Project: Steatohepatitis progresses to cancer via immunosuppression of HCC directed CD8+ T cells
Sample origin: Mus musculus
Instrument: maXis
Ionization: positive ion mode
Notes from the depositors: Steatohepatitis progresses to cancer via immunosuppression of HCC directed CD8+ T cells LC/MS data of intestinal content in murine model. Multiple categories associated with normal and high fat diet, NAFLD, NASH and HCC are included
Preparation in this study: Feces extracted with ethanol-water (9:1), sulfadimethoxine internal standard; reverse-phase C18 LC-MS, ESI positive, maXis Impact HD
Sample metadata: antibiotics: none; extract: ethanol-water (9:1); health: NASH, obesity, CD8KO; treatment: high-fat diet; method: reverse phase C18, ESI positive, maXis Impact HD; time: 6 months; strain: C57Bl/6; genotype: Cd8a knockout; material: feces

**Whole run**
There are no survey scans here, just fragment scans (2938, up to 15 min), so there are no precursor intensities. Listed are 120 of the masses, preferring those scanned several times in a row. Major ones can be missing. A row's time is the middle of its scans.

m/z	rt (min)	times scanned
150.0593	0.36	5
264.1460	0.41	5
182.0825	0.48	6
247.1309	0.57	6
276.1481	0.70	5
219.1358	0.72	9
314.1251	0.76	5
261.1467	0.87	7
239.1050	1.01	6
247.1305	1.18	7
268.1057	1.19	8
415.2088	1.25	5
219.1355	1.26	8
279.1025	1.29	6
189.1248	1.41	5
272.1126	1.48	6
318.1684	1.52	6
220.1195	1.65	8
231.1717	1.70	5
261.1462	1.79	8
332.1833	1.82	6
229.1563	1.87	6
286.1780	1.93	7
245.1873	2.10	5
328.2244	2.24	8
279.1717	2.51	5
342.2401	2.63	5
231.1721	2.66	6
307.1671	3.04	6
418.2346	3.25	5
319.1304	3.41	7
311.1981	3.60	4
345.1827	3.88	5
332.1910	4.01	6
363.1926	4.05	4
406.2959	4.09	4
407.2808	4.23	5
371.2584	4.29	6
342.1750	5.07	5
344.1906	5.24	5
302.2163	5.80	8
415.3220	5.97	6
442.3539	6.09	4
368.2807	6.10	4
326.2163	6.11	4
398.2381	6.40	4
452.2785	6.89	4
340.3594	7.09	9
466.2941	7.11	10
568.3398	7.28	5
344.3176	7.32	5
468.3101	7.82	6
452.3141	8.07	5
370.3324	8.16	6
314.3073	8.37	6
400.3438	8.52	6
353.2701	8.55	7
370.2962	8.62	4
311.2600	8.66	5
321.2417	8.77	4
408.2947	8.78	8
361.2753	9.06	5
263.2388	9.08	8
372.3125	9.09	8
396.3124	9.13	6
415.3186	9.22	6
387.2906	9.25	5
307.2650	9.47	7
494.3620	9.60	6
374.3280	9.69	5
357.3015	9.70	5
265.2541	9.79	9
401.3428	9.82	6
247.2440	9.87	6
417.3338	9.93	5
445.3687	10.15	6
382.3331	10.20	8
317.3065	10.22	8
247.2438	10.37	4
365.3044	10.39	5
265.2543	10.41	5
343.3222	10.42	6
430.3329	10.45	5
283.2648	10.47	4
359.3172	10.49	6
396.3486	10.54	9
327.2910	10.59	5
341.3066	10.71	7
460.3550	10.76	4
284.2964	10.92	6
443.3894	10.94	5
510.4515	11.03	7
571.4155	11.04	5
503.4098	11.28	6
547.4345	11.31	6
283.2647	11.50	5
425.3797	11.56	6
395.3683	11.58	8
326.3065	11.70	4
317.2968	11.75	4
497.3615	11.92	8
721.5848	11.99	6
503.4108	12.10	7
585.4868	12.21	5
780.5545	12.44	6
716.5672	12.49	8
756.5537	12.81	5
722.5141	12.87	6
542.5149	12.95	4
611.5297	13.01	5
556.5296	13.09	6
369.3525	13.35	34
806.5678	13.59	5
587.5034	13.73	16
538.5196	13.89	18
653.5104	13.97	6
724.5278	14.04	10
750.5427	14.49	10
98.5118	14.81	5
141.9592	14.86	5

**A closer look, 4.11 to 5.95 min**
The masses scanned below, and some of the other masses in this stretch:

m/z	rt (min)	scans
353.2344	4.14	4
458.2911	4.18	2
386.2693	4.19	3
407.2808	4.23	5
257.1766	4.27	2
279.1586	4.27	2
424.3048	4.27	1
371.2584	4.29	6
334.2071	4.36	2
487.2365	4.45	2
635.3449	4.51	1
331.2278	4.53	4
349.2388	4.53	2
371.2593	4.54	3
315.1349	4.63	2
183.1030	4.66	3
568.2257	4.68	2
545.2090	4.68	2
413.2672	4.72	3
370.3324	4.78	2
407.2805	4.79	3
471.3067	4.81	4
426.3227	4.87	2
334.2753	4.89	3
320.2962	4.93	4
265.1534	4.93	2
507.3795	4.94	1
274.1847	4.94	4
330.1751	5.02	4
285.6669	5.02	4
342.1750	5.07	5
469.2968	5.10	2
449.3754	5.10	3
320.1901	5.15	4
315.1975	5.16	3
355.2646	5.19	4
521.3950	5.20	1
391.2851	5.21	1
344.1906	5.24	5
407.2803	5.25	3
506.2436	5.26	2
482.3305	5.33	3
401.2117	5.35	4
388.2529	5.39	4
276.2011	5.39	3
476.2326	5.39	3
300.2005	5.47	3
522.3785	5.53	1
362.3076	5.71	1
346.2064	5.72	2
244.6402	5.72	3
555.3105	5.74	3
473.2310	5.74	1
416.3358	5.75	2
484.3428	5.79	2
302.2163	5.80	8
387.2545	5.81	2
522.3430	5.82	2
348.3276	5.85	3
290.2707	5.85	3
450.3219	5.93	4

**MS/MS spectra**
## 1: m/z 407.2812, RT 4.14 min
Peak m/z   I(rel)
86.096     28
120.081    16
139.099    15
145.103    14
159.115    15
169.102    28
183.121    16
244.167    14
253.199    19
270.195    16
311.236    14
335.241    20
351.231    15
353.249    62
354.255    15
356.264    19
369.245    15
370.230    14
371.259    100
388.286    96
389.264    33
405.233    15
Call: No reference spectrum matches. No confident formula. Mass differences fit 2 H2O to 371.259, 3 H2O to 353.249. Fragments with one fitting formula: 169.102 C13H13+, 120.081 C8H10N+, 86.096 C5H12N+. Commonly read as 120.081 (phenylalanine immonium), 86.096 (leucine or isoleucine immonium), though other structures fit.

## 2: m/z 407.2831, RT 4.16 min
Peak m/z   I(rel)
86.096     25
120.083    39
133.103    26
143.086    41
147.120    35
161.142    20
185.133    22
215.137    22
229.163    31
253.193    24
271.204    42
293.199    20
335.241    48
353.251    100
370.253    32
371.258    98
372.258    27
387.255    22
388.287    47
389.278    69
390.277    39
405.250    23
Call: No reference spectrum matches. No confident formula. Mass differences fit 3 H2O to 353.251. Fragments with one fitting formula: 143.086 C11H11+, 86.096 C5H12N+. Commonly read as 86.096 (leucine or isoleucine immonium), though other structures fit.

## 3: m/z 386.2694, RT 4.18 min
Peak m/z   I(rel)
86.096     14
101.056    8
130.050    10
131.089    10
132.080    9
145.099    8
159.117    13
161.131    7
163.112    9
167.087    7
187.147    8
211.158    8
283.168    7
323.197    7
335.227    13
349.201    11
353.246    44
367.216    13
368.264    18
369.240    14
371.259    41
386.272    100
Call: Best ion formula, uncertain: C24H36NO3+.

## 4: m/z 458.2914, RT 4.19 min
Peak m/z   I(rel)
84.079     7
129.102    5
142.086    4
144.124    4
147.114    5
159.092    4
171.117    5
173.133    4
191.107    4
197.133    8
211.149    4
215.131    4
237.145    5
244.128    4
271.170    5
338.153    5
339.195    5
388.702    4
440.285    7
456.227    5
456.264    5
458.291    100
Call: Best ion formula, uncertain: C27H40NO5+.

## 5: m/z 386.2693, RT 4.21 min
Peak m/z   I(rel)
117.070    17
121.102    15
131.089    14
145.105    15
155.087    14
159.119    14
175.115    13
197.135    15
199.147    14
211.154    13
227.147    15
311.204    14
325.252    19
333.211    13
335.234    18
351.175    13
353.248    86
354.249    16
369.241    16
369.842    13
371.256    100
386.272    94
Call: Best ion formula, uncertain: C24H36NO3+.

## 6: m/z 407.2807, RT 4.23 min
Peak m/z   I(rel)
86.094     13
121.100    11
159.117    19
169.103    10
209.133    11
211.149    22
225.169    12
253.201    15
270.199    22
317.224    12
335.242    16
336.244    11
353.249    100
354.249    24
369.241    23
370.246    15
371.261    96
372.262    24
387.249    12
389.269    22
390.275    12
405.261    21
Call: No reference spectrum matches. No confident formula. Mass differences fit H2O to 389.269, 3 H2O to 353.249. Fragments with one fitting formula: 159.117 C12H15+.

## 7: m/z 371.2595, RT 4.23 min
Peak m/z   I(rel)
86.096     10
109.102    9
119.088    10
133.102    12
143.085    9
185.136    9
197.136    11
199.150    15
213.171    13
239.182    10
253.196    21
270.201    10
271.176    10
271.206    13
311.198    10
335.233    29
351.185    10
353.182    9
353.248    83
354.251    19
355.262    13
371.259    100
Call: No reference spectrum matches. No confident formula. Mass differences fit H2O to 353.248. Fragments with one fitting formula: 133.102 C10H13+, 109.102 C8H13+, 86.096 C5H12N+.

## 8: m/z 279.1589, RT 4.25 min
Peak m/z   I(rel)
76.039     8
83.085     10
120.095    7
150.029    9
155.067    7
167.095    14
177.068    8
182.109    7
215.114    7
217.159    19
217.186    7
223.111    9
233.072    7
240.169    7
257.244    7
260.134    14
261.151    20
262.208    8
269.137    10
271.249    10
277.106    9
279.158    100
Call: Best ion formula, uncertain: C16H23O4+.

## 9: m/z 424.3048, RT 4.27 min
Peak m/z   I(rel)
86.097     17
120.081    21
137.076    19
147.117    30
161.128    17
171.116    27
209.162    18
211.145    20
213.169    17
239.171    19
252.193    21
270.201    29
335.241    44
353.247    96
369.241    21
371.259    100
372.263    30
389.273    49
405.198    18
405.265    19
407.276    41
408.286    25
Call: Ion formula C24H42NO5+; adduct and structure open. This scan alone may not settle the call.

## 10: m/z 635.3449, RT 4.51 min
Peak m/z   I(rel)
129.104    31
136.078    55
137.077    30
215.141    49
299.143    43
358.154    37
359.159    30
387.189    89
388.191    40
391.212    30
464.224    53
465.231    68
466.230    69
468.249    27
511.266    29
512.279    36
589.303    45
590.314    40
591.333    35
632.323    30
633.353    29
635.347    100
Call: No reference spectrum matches. No confident formula. Mass differences fit C2H6O to 589.303. Fragments with one fitting formula: 129.104 C6H13N2O+.

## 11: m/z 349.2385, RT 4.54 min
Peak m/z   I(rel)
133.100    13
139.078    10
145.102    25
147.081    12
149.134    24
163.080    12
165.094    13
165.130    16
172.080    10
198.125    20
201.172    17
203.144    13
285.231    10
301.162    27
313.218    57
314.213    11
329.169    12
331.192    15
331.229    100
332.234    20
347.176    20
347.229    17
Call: Ion formula C21H33O4+; adduct and structure open. Confidence 1.00.
Peaks: 133.100 = C10H13+; 145.102 = C11H13+; 147.081 = C10H11O+; 203.144 = C14H19O+; 313.218 = C21H29O2+; 331.229 = C21H31O3+
Ranked candidates for C21H32O4 [M+H]+: 12% Alfadolone, CC12CC(=O)C3C(CCC4CC(O)CCC43C)C1CCC2C(=O)CO; 9% CC(=O)C1(O)CCC2C3CCC4CC(O)CCC4(C)C3C(=O)CC21C; 79% none of these

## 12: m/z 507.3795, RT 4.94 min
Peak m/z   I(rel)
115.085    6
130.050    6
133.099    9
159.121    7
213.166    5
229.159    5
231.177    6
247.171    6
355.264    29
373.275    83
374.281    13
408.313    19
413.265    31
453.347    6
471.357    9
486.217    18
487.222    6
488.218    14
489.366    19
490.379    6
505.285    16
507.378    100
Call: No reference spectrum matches. No confident formula. Mass differences fit H2O to 489.366, 2 H2O to 471.357. Fragments with one fitting formula: 130.050 C5H8NO3+.

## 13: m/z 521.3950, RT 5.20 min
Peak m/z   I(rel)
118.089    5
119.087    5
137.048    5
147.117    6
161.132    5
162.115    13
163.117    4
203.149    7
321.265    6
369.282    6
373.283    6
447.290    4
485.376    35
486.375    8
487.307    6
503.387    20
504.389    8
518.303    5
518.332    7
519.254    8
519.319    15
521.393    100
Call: Ion formula C30H53N2O5+; adduct and structure open. Confidence 0.94. Class: Steroids and steroid derivatives.
Peaks: 137.048 = C7H7NO2+•; 147.117 = C11H15+; 161.132 = C12H17+; 162.115 = C10H14N2+•; 321.265 = C17H37O5+; 485.376 = C30H49N2O3+; 503.387 = C30H51N2O4+; 521.393 = precursor
Ranked candidates for C30H52N2O5 [M+H]+: 14% Lys-CDCA, CC(CCC(=O)NC(CCCCN)C(=O)O)C1CCC2C3C(O)CC4CC(O)CCC4(C)C3CCC12C; 4% Lys-DCA, CC(CCC(=O)NC(CCCCN)C(=O)O)C1CCC2C3CCC4CC(O)CCC4(C)C3CC(O)C12C; 82% none of these

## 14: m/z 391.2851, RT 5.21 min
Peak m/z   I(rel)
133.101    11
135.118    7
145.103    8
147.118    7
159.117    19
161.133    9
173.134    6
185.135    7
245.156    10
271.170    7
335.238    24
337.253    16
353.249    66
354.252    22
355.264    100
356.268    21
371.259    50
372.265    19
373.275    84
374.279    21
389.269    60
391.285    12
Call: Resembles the [M+H]+ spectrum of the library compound (CCC(CO)OC(=O)CCC(C)C1CCC2C3C(=O)CC4CC(O)CCC4(C)C3CC(O)C12C, m/z 479.3367); the precursor differs by -C4H8O2. That gives C24H38O4 ([M+H]+). The formula is firmer than the structure.
Peaks: 147.118 = C11H15+; 159.117 = C12H15+; 245.156 = C16H21O2+; 337.253 = C24H33O+; 355.264 = C24H35O2+; 373.275 = C24H37O3+; 391.285 = precursor

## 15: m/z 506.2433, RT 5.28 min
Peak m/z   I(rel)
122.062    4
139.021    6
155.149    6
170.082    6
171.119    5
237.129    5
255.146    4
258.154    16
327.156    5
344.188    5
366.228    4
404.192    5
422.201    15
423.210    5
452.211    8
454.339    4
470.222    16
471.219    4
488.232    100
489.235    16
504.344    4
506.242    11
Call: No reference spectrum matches. No confident formula. Mass differences fit H2O to 488.232, 2 H2O to 470.222.

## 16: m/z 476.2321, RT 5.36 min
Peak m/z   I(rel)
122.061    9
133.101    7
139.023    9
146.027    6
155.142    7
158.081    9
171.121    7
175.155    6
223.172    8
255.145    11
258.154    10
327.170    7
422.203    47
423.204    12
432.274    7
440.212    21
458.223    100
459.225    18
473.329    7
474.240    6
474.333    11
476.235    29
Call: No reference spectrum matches. No confident formula. Mass differences fit H2O to 458.223, 2 H2O to 440.212. Fragments with one fitting formula: 122.061 C7H8NO+.

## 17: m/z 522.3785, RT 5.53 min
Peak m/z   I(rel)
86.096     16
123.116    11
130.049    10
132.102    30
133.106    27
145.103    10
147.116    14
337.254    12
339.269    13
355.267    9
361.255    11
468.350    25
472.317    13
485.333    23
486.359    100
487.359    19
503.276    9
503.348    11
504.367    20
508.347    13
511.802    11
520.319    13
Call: Ion formula C30H52NO6+; adduct and structure open. Confidence 0.97.
Peaks: 86.096 = C5H12N+; 130.049 = C5H8NO3+; 132.102 = C6H14NO2+; 147.116 = C11H15+; 468.350 = C30H46NO3+; 472.317 = C29H44O5+•; 486.359 = C30H48NO4+; 504.367 = C30H50NO5+

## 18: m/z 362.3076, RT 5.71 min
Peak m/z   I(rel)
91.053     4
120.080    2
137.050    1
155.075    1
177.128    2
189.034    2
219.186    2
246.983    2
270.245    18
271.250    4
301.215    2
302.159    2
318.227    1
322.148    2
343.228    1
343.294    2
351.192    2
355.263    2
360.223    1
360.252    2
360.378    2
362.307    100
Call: Best ion formula, uncertain: C23H40NO2+. Confidence 0.88.
Peaks: 91.053 = C7H7+; 120.080 = C8H10N+; 177.128 = C12H17O+; 270.245 = C16H32NO2+; 362.307 = precursor

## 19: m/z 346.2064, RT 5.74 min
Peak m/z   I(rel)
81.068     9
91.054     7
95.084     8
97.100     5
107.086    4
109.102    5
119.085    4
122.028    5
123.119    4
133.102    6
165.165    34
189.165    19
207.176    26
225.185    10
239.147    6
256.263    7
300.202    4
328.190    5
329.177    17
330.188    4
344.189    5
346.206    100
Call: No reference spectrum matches. Ranked ion formulas (unconfirmed): C17H32NO4S+ 0.88. The first would be C17H31NO4S as [M+H]+. If C17H32NO4S+: assigned product ions: 329.177 C17H29O4S+, 300.202 C16H30NO2S+, 239.147 C14H23OS+, 225.185 C14H25O2+, 207.176 C14H23O+, 189.165 C14H21+, 165.165 C12H21+, 133.102 C10H13+, 122.028 C3H8NO2S+, 119.085 C9H11+, 109.102 C8H13+, 107.086 C8H11+, 91.054 C7H7+. Mass differences fit CH2O2 to 300.202.

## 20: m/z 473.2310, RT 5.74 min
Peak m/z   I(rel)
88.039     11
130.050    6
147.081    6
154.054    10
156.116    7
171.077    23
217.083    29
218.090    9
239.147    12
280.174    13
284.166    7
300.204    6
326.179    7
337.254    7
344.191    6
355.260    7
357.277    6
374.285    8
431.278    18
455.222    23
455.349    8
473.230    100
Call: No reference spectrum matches. Ranked ion formulas (unconfirmed): C22H37N2O7S+ 0.16. Mass differences fit H2O to 455.222. Fragments with one fitting formula: 130.050 C5H8NO3+, 88.039 C3H6NO2+.

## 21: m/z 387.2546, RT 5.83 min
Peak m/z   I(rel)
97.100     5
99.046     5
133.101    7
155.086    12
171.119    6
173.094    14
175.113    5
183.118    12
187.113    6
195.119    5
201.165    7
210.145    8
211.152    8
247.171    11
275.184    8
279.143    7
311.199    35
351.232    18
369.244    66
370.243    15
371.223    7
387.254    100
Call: Ion formula C24H35O4+; adduct and structure open. Confidence 0.98.
Peaks: 133.101 = C10H13+; 155.086 = C12H11+; 175.113 = C12H15O+; 183.118 = C14H15+; 187.113 = C13H15O+; 201.165 = C15H21+; 247.171 = C16H23O2+; 311.199 = C21H27O2+; 351.232 = C24H31O2+; 369.244 = C24H33O3+; 371.223 = C23H31O4+; 387.254 = precursor
Ranked candidates for C24H34O4 [M+H]+: 20% Bufalin, CC12CCC(O)CC1CCC1C2CCC2(C)C(c3ccc(=O)oc3)CCC12O; 13% 12alpha-hydroxy-3-oxochola-4,6-dien-24-oate, CC(CCC(=O)O)C1CCC2C3C=CC4=CC(=O)CCC4(C)C3CC(O)C12C; 67% none of these

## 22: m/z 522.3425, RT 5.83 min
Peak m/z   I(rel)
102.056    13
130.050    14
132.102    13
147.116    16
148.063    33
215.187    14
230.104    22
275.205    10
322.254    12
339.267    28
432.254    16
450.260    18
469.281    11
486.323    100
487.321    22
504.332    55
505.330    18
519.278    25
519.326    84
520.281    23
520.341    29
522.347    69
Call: Ion formula C29H48NO7+; adduct and structure open. Confidence 0.98.
Peaks: 130.050 = C5H8NO3+; 132.102 = C6H14NO2+; 147.116 = C11H15+; 230.104 = C10H16NO5+; 339.267 = C24H35O+; 432.254 = C25H36O6+•; 450.260 = C25H38O7+•; 486.323 = C29H44NO5+; 504.332 = C29H46NO6+; 522.347 = precursor

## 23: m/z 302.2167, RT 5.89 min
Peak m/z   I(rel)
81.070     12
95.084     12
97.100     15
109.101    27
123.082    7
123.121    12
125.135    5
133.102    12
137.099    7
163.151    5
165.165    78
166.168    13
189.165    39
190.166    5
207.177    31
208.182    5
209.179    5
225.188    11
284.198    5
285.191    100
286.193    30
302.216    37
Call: Ion formula C16H32NO2S+; adduct and structure open. Confidence 0.97.
Peaks: 81.070 = C6H9+; 97.100 = C7H13+; 109.101 = C8H13+; 123.082 = C8H11O+; 133.102 = C10H13+; 165.165 = C12H21+; 189.165 = C14H21+; 285.191 = C16H29O2S+; 302.216 = precursor

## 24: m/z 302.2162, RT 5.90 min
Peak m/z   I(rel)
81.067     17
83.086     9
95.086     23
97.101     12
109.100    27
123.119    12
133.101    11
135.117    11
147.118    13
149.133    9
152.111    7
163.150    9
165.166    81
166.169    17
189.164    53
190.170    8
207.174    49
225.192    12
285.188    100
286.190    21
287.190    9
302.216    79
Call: Ion formula C16H32NO2S+; adduct and structure open. Confidence 0.97.
Peaks: 83.086 = C6H11+; 95.086 = C7H11+; 97.101 = C7H13+; 109.100 = C8H13+; 133.101 = C10H13+; 135.117 = C10H15+; 147.118 = C11H15+; 149.133 = C11H17+; 163.150 = C12H19+; 189.164 = C14H21+; 207.174 = C14H23O+; 285.188 = C16H29O2S+; 302.216 = precursor

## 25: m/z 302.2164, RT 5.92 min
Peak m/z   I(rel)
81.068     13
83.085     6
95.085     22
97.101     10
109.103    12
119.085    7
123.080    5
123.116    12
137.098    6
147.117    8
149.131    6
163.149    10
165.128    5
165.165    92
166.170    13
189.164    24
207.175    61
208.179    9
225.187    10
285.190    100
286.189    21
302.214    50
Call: Ion formula C16H32NO2S+; adduct and structure open. Confidence 0.97.
Peaks: 83.085 = C6H11+; 95.085 = C7H11+; 97.101 = C7H13+; 109.103 = C8H13+; 123.080 = C8H11O+; 123.116 = C9H15+; 137.098 = C9H13O+; 147.117 = C11H15+; 163.149 = C12H19+; 165.128 = C11H17O+; 165.165 = C12H21+; 189.164 = C14H21+; 207.175 = C14H23O+; 285.190 = C16H29O2S+; 302.214 = precursor

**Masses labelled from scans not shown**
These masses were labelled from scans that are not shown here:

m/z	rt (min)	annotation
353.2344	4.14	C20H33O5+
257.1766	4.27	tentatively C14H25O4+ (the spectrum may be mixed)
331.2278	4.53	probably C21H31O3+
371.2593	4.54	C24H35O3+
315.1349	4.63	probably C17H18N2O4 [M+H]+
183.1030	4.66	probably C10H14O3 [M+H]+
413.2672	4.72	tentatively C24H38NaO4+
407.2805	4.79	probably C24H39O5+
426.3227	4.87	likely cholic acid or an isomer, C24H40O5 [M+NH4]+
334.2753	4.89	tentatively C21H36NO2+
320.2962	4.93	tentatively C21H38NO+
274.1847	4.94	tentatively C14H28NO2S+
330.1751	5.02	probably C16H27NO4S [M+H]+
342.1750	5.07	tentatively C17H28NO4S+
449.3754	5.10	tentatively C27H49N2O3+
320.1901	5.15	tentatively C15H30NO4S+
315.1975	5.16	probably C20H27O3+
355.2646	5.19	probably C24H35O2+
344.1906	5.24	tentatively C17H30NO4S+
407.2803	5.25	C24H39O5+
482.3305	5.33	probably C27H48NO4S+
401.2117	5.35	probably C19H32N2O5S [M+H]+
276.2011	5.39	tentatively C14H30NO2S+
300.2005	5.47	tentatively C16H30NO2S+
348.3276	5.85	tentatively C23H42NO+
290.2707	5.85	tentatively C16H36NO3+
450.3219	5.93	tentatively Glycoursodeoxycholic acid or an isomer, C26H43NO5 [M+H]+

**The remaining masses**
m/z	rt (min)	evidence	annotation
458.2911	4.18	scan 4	tentatively C27H40NO5+
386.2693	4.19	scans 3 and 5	tentatively C24H36NO3+
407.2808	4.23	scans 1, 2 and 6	no label
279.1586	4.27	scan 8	tentatively C16H23O4+
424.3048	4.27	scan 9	probably C24H42NO5+
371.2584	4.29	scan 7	no label
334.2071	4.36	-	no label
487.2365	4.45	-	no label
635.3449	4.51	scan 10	no label
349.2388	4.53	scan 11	C21H33O4+
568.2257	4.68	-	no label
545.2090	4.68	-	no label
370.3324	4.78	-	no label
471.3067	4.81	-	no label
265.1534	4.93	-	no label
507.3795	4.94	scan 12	no label
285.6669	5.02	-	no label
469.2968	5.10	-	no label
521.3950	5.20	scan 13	C30H53N2O5+
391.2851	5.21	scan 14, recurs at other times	probably C24H38O4 [M+H]+ (perhaps background, or a peak's tail)
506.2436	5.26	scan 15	no label
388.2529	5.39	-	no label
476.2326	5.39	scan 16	no label
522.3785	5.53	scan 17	C30H52NO6+
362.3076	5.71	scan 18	tentatively C23H40NO2+
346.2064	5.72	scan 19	no label
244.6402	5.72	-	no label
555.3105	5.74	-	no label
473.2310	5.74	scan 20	no label
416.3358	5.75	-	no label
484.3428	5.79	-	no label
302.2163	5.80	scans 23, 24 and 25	C16H32NO2S+
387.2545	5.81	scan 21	C24H35O4+
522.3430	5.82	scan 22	C29H48NO7+